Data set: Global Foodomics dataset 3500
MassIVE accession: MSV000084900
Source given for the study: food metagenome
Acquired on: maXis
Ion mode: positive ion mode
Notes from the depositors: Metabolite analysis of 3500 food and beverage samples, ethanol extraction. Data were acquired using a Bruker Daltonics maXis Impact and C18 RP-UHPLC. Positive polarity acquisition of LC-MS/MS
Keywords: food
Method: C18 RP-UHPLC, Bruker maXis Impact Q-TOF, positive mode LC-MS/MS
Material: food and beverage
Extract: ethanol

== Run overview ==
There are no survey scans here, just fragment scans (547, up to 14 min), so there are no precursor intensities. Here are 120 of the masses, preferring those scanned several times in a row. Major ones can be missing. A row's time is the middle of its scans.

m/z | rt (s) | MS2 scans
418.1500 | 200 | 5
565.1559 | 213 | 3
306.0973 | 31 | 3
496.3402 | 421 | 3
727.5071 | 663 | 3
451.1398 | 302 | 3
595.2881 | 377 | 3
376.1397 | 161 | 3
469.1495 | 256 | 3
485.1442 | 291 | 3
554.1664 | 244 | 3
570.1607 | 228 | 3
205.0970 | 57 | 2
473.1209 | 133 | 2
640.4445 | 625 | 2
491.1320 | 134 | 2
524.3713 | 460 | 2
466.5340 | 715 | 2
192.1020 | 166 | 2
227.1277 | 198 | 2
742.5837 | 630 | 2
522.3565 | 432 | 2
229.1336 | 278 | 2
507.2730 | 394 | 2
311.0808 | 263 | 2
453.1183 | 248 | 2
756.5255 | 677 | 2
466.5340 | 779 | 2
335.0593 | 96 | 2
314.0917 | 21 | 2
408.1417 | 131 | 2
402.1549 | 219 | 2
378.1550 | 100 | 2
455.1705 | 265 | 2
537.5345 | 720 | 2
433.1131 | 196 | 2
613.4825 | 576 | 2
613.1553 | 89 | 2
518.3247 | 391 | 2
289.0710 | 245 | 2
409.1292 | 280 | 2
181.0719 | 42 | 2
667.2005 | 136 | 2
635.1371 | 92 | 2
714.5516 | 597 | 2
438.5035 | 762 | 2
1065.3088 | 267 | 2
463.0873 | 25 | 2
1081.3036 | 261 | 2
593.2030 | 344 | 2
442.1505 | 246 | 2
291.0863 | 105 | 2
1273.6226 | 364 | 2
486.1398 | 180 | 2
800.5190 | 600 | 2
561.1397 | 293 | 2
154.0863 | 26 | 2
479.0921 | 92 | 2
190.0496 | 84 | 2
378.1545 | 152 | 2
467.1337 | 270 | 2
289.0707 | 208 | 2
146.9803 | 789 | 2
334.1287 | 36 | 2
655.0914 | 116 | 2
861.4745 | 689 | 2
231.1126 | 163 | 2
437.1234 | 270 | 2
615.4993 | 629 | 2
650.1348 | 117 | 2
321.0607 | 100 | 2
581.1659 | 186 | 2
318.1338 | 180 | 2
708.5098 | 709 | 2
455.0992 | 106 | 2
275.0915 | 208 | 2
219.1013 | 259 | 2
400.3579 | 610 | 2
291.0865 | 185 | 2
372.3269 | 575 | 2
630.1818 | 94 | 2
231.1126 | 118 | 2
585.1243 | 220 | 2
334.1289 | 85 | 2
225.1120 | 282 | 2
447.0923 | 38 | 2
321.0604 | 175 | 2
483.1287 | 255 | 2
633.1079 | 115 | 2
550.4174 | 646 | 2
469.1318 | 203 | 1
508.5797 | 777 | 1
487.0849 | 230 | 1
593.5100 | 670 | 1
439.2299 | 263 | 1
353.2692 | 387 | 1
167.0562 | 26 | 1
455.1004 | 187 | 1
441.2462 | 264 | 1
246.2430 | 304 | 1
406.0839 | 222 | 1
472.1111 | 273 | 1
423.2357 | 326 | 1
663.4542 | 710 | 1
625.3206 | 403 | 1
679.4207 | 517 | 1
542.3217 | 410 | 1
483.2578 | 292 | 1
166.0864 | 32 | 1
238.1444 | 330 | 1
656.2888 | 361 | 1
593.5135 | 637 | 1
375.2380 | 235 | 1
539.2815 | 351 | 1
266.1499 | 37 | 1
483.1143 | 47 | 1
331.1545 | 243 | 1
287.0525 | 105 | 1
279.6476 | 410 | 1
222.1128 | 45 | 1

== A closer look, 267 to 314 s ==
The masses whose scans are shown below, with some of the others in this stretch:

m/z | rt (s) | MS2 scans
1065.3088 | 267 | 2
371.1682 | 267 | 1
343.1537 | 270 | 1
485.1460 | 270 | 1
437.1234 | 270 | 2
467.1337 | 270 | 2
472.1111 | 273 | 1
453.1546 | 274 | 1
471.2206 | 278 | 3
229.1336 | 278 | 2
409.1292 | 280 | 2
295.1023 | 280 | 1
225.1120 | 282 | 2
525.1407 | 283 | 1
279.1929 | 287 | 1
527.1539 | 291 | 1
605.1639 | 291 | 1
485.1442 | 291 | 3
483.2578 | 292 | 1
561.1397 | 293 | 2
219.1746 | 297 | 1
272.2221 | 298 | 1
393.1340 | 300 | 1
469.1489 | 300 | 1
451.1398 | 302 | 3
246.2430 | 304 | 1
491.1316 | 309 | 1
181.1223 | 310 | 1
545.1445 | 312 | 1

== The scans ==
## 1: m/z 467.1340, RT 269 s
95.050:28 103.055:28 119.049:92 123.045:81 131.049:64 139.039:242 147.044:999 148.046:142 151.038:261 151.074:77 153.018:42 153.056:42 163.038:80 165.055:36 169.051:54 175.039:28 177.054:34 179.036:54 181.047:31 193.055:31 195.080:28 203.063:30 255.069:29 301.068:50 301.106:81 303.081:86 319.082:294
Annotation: Tentative composition C25H23O9+. Estimated probability 0.84.
Annotated peaks:
m/z 319.082 C16H15O7+
m/z 163.038 C9H7O3+
m/z 153.018 C7H5O4+
m/z 151.038 C8H7O3+
m/z 147.044 C9H7O2+
m/z 139.039 C7H7O3+
m/z 131.049 C9H7O+
m/z 123.045 C7H7O2+
m/z 119.049 C8H7O+

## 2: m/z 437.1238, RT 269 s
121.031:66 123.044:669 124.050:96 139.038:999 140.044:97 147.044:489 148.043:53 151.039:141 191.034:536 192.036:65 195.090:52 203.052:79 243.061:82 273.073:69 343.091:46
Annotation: Composition C24H21O8+; not identified further. A better scan would help confirm this. Estimated probability 0.94.
Annotated peaks:
m/z 191.034 C10H7O4+
m/z 151.039 C8H7O3+
m/z 147.044 C9H7O2+
m/z 123.044 C7H7O2+

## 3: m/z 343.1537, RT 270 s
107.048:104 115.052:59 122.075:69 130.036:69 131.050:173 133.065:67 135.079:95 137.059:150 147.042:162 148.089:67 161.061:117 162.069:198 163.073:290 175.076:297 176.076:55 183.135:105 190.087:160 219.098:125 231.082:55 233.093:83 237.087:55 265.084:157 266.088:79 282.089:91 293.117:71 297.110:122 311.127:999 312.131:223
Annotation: Likely formula C20H24O6 ([M+H-H2O]+, ion C20H23O5+). A better scan would help confirm this. Estimated probability 0.75.
Annotated peaks:
m/z 311.127 C19H19O4+ (loss of CH4O)
m/z 293.117 C19H17O3+
m/z 231.082 C17H11O+
m/z 175.076 C11H11O2+
m/z 162.069 C10H10O2+•
m/z 161.061 C10H9O2+
m/z 137.059 C8H9O2+
m/z 133.065 C9H9O+
m/z 131.050 C9H7O+

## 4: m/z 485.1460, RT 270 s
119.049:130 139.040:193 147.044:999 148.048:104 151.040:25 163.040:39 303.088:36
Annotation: Likely formula C25H24O10 ([M+H]+, ion C25H25O10+). Estimated probability 0.70.
Structure candidates for C25H24O10 [M+H]+, most likely first:
4,5-di-O-p-coumaroylquinic acid, O=C(C=Cc1ccc(O)cc1)OC1CC(O)(C(=O)O)CC(O)C1OC(=O)C=Cc1ccc(O)cc1: 0.10
not listed: 0.90
Annotated peaks:
m/z 147.044 C9H7O2+
m/z 119.049 C8H7O+

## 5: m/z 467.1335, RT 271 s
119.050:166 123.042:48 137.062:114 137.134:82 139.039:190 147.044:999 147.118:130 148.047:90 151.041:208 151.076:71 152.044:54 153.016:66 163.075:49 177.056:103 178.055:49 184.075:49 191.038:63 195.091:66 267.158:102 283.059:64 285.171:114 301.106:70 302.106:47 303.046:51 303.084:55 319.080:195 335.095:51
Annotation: Elutes with scan 4, and the two masses fit one molecule, C25H24O10, as [M+H]+ there and [M+H-H2O]+ here. That would make the ion C25H23O9+.
Annotated peaks:
m/z 163.075 C10H11O2+
m/z 151.076 C9H11O2+
m/z 147.118 C11H15+
m/z 147.044 C9H7O2+
m/z 139.039 C7H7O3+
m/z 119.050 C8H7O+

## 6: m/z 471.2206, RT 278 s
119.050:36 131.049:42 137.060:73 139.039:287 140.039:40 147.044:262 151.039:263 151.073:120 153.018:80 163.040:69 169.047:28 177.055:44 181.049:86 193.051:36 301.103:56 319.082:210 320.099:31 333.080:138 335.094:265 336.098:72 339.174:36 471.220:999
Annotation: Tentative composition C21H36NaO10+. Estimated probability 0.56.
Structure candidates for C21H36O10 [M+Na]+, most likely first:
Linalyl beta-vicianoside, C=CC(C)(CCC=C(C)C)OC1OC(COC2OCC(O)C(O)C2O)C(O)C(O)C1O: 0.10
not listed: 0.90
Annotated peaks:
m/z 471.220 C21H36NaO10+ (precursor)
m/z 333.080 C11H18NaO10+
m/z 193.051 C10H9O4+
m/z 177.055 C10H9O3+
m/z 169.047 C6H10NaO4+
m/z 163.040 C9H7O3+
m/z 153.018 C7H5O4+
m/z 151.073 C7H12NaO2+
m/z 151.039 C8H7O3+
m/z 147.044 C9H7O2+
m/z 139.039 C7H7O3+
m/z 137.060 C8H9O2+
m/z 131.049 C9H7O+
m/z 119.050 C8H7O+

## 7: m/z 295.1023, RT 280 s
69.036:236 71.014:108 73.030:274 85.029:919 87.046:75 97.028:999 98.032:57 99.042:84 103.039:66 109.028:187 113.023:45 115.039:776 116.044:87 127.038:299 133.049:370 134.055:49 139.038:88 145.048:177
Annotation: Tentative composition C11H19O9+. Possibly formed in the source. Estimated probability 0.57.
Annotated peaks:
m/z 133.049 C5H9O4+
m/z 115.039 C5H7O3+
m/z 113.023 C5H5O3+
m/z 109.028 C6H5O2+
m/z 103.039 C4H7O3+
m/z 97.028 C5H5O2+
m/z 85.029 C4H5O2+

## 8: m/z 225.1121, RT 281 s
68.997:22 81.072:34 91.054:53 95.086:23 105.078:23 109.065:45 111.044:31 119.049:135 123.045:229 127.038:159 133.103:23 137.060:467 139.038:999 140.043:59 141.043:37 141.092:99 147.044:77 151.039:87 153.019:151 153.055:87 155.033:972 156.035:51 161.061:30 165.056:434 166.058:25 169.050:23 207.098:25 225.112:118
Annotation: [M+H]+ of C12H16O4; best candidate, uncertain: 2,4,6-trihydroxyphenylhexan-1-one, CCCCCC(=O)c1c(O)cc(O)cc1O. Estimated probability 0.62.
Structure candidates for C12H16O4 [M+H]+, most likely first:
2,4,6-trihydroxyphenylhexan-1-one, CCCCCC(=O)c1c(O)cc(O)cc1O: 0.62
not listed: 0.38
Annotated peaks:
m/z 225.112 C12H17O4+ (precursor)
m/z 165.056 C9H9O3+ (loss of C3H8O)
m/z 155.033 C7H7O4+ (loss of C5H10)
m/z 153.055 C8H9O3+ (loss of C4H8O)
m/z 153.019 C7H5O4+ (loss of C5H12)
m/z 151.039 C8H7O3+ (loss of C4H10O)
m/z 147.044 C9H7O2+
m/z 141.092 C8H13O2+ (loss of C4H4O2)
m/z 139.038 C7H7O3+ (loss of C5H10O)
m/z 137.060 C8H9O2+ (loss of C4H8O2)
m/z 127.038 C6H7O3+ (loss of C6H10O)
m/z 123.045 C7H7O2+
m/z 119.049 C8H7O+
m/z 109.065 C7H9O+
m/z 91.054 C7H7+

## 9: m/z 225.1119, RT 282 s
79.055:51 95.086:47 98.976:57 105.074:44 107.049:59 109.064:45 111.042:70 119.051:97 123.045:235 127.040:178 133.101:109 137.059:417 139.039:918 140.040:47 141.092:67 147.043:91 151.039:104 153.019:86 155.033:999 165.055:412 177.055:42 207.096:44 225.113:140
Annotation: [M+H]+ of C12H16O4; best candidate, uncertain: 2,4,6-trihydroxyphenylhexan-1-one, CCCCCC(=O)c1c(O)cc(O)cc1O. Estimated probability 0.61.
Structure candidates for C12H16O4 [M+H]+, most likely first:
2,4,6-trihydroxyphenylhexan-1-one, CCCCCC(=O)c1c(O)cc(O)cc1O: 0.61
not listed: 0.39
Annotated peaks:
m/z 225.113 C12H17O4+ (precursor)
m/z 177.055 C10H9O3+
m/z 165.055 C9H9O3+ (loss of C3H8O)
m/z 155.033 C7H7O4+ (loss of C5H10)
m/z 153.019 C7H5O4+ (loss of C5H12)
m/z 151.039 C8H7O3+ (loss of C4H10O)
m/z 141.092 C8H13O2+ (loss of C4H4O2)
m/z 139.039 C7H7O3+ (loss of C5H10O)
m/z 137.059 C8H9O2+ (loss of C4H8O2)
m/z 133.101 C10H13+ (loss of C2H4O4)
m/z 127.040 C6H7O3+ (loss of C6H10O)
m/z 123.045 C7H7O2+
m/z 109.064 C7H9O+
m/z 107.049 C7H7O+
m/z 95.086 C7H11+
m/z 79.055 C6H7+

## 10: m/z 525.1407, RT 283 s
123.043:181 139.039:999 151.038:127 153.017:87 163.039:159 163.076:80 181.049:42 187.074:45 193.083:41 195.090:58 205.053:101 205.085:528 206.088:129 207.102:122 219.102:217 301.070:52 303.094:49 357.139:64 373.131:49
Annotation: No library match. Formula candidates: C28H21N4O7+ 0.08. Fragments with one fitting formula: 139.039 C7H7O3+.

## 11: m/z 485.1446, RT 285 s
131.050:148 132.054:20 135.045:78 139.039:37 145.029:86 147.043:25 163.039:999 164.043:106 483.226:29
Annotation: [M+H]+ of C25H24O10; a weak lead is O=C(C=Cc1ccccc1)OC1CC(O)(C(=O)O)CC(OC(=O)C=Cc2ccc(O)c(O)c2)C1O or something close to it. Estimated probability 0.52.
Structure candidates for C25H24O10 [M+H]+, most likely first:
O=C(C=Cc1ccccc1)OC1CC(O)(C(=O)O)CC(OC(=O)C=Cc2ccc(O)c(O)c2)C1O: 0.36
O=C(C=Cc1ccc(O)c(O)c1)OC1CC(O)(C(=O)O)CC(O)C1OC(=O)C=Cc1ccccc1 (in silico): 0.06
O=C(C=Cc1ccccc1)OC1CC(O)(C(=O)O)CC(O)C1OC(=O)C=Cc1ccc(O)c(O)c1 (in silico): 0.06
not listed: 0.52
Annotated peaks:
m/z 163.039 C9H7O3+
m/z 145.029 C9H5O2+
m/z 135.045 C8H7O2+
m/z 131.050 C9H7O+

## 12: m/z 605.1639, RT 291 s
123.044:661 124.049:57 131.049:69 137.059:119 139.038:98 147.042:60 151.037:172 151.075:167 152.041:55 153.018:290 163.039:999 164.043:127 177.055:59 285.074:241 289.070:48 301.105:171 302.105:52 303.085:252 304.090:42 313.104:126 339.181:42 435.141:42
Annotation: Tentative composition C32H29O12+. Estimated probability 0.70.
Annotated peaks:
m/z 177.055 C10H9O3+
m/z 163.039 C9H7O3+
m/z 153.018 C7H5O4+
m/z 151.075 C9H11O2+
m/z 139.038 C7H7O3+
m/z 137.059 C8H9O2+
m/z 131.049 C9H7O+
m/z 123.044 C7H7O2+

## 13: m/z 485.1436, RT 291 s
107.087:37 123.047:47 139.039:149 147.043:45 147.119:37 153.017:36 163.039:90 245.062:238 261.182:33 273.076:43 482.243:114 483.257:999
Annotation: Composition C25H25O10+; not identified further. A better scan would help confirm this. Some main peaks are unassigned, so the spectrum may be mixed.

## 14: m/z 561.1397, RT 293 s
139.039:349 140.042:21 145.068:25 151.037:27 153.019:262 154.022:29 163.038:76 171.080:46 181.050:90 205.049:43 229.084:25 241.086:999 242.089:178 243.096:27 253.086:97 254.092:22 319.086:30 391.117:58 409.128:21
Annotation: [M+H]+ of C30H24O11; best candidate, uncertain: O=C(OC1Cc2c(O)cc(O)c(C=Cc3ccccc3)c2OC1c1cc(O)c(O)c(O)c1)c1cc(O)c(O)c(O)c1. Estimated probability 0.61.
Structure candidates for C30H24O11 [M+H]+, most likely first:
O=C(OC1Cc2c(O)cc(O)c(C=Cc3ccccc3)c2OC1c1cc(O)c(O)c(O)c1)c1cc(O)c(O)c(O)c1: 0.61
not listed: 0.39
Annotated peaks:
m/z 391.117 C23H19O6+
m/z 253.086 C16H13O3+
m/z 241.086 C15H13O3+
m/z 205.049 C11H9O4+
m/z 181.050 C9H9O4+
m/z 163.038 C9H7O3+
m/z 153.019 C7H5O4+
m/z 139.039 C7H7O3+

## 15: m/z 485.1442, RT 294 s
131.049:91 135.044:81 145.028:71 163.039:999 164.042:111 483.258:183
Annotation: [M+H]+ of C25H24O10; a weak lead is O=C(C=Cc1ccccc1)OC1CC(O)(C(=O)O)CC(OC(=O)C=Cc2ccc(O)c(O)c2)C1O or something close to it. Estimated probability 0.52. Likely class: Organooxygen compounds.
Structure candidates for C25H24O10 [M+H]+, most likely first:
O=C(C=Cc1ccccc1)OC1CC(O)(C(=O)O)CC(OC(=O)C=Cc2ccc(O)c(O)c2)C1O: 0.36
O=C(C=Cc1ccc(O)c(O)c1)OC1CC(O)(C(=O)O)CC(O)C1OC(=O)C=Cc1ccccc1 (in silico): 0.06
O=C(C=Cc1ccccc1)OC1CC(O)(C(=O)O)CC(O)C1OC(=O)C=Cc1ccc(O)c(O)c1 (in silico): 0.06
not listed: 0.52
Annotated peaks:
m/z 163.039 C9H7O3+
m/z 145.028 C9H5O2+
m/z 135.044 C8H7O2+
m/z 131.049 C9H7O+

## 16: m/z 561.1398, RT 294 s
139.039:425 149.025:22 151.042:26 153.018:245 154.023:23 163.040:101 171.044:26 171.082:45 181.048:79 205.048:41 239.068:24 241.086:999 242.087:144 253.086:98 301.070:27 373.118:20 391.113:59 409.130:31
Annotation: [M+H]+ of C30H24O11; best candidate, uncertain: O=C(OC1Cc2c(O)cc(O)c(C=Cc3ccccc3)c2OC1c1cc(O)c(O)c(O)c1)c1cc(O)c(O)c(O)c1. Estimated probability 0.62. Likely class: Flavonoids.
Structure candidates for C30H24O11 [M+H]+, most likely first:
O=C(OC1Cc2c(O)cc(O)c(C=Cc3ccccc3)c2OC1c1cc(O)c(O)c(O)c1)c1cc(O)c(O)c(O)c1: 0.62
not listed: 0.38
Annotated peaks:
m/z 253.086 C16H13O3+
m/z 241.086 C15H13O3+
m/z 171.082 C12H11O+
m/z 153.018 C7H5O4+
m/z 139.039 C7H7O3+

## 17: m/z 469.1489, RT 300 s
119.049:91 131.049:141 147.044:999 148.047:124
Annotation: Tentative composition C25H25O9+. Estimated probability 0.84.
Annotated peaks:
m/z 147.044 C9H7O2+
m/z 131.049 C9H7O+
m/z 119.049 C8H7O+

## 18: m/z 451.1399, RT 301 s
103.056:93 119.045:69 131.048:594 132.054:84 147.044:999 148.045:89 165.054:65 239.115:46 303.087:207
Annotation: Tentative composition C25H23O8+. This ion alone may not settle the call. Estimated probability 0.69.
Annotated peaks:
m/z 303.087 C16H15O6+
m/z 165.054 C9H9O3+
m/z 147.044 C9H7O2+

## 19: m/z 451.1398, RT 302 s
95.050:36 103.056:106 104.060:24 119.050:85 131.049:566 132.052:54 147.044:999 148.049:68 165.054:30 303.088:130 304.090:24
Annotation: Likely formula C25H22O8 ([M+H]+, ion C25H23O8+). Estimated probability 0.74.
Annotated peaks:
m/z 303.088 C16H15O6+
m/z 147.044 C9H7O2+
m/z 131.049 C9H7O+
m/z 119.050 C8H7O+

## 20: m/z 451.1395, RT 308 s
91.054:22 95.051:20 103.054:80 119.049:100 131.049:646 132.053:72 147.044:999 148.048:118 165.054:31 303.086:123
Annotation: Likely formula C25H22O8 ([M+H]+, ion C25H23O8+). Estimated probability 0.74.
Annotated peaks:
m/z 303.086 C16H15O6+
m/z 147.044 C9H7O2+
m/z 131.049 C9H7O+
m/z 119.049 C8H7O+
m/z 103.054 C8H7+

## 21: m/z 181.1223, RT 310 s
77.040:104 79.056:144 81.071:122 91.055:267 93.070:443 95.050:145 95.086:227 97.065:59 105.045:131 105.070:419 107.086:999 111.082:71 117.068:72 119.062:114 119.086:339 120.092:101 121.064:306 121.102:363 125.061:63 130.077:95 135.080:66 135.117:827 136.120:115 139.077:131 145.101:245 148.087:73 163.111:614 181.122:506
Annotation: Likely Dihydroactinidiolide, CC1(C)CCCC2(C)OC(=O)C=C12 (C11H16O2, [M+H]+). Estimated probability 0.80.
Structure candidates for C11H16O2 [M+H]+, most likely first:
Dihydroactinidiolide, CC1(C)CCCC2(C)OC(=O)C=C12: 0.80
not listed: 0.20
Annotated peaks:
m/z 181.122 C11H17O2+ (precursor)
m/z 163.111 C11H15O+ (loss of H2O)
m/z 145.101 C11H13+ (loss of 2 H2O)
m/z 135.117 C10H15+ (loss of CH2O2)
m/z 125.061 C7H9O2+ (loss of C4H8)
m/z 121.102 C9H13+ (loss of C2H4O2)
m/z 121.064 C8H9O+ (loss of C3H8O)
m/z 119.086 C9H11+ (loss of C2H6O2)
m/z 107.086 C8H11+ (loss of C3H6O2)
m/z 105.070 C8H9+ (loss of C3H8O2)
m/z 97.065 C6H9O+ (loss of C5H8O)
m/z 95.086 C7H11+ (loss of C4H6O2)
m/z 95.050 C6H7O+ (loss of C5H10O)
m/z 93.070 C7H9+ (loss of C4H8O2)
m/z 91.055 C7H7+ (loss of C4H10O2)

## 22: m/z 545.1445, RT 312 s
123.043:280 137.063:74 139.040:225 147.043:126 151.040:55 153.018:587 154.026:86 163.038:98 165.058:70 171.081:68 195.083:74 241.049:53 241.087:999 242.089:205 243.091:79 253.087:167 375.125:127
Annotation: Tentative composition C30H25O10+. Estimated probability 0.82.
Annotated peaks:
m/z 375.125 C23H19O5+
m/z 253.087 C16H13O3+
m/z 241.087 C15H13O3+
m/z 171.081 C12H11O+
m/z 153.018 C7H5O4+
m/z 151.040 C8H7O3+
m/z 139.040 C7H7O3+

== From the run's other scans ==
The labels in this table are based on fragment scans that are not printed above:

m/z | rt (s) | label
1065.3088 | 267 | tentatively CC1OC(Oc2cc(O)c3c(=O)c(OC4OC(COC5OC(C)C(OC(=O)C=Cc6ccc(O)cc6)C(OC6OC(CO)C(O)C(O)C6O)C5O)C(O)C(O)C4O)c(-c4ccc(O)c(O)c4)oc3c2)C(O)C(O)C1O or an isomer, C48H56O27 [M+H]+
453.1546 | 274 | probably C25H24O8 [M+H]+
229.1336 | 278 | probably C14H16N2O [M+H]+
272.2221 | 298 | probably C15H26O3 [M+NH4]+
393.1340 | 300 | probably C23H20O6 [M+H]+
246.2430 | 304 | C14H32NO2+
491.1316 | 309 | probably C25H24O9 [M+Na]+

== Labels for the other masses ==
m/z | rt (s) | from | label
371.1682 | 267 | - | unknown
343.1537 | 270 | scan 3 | probably C20H24O6 [M+H-H2O]+
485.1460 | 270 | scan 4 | probably C25H24O10 [M+H]+
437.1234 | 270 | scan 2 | probably C24H21O8+
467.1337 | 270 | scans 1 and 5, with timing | probably [M+H-H2O]+ of the molecule that gives 485.1460 (C25H24O10)
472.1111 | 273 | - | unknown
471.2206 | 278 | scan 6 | tentatively C21H36NaO10+
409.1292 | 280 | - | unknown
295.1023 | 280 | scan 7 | tentatively C11H19O9+
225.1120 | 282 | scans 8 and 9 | tentatively 2,4,6-trihydroxyphenylhexan-1-one, C12H16O4 [M+H]+
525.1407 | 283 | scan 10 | unknown
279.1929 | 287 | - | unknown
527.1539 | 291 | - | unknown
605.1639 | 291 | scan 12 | tentatively C32H29O12+
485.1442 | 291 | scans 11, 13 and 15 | tentatively O=C(C=Cc1ccccc1)OC1CC(O)(C(=O)O)CC(OC(=O)C=Cc2ccc(O)c(O)c2)C1O or an isomer, C25H24O10 [M+H]+
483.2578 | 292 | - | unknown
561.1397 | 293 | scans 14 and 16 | tentatively O=C(OC1Cc2c(O)cc(O)c(C=Cc3ccccc3)c2OC1c1cc(O)c(O)c(O)c1)c1cc(O)c(O)c(O)c1, C30H24O11 [M+H]+
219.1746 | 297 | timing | probably [M+H-2H2O]+ of the molecule that gives 272.2221 (C15H26O3)
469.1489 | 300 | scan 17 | tentatively C25H25O9+
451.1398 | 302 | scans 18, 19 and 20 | probably C25H22O8 [M+H]+
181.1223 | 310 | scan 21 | likely Dihydroactinidiolide, C11H16O2 [M+H]+
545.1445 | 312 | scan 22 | tentatively C30H25O10+

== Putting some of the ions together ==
- At 270 s, 2 masses probably come from one molecule, C25H24O10: 485.1460 [M+H]+ and 467.1337 [M+H-H2O]+.
- At 298 s, 2 masses probably come from one molecule, C15H26O3: 272.2221 [M+NH4]+ and 219.1746 [M+H-2H2O]+.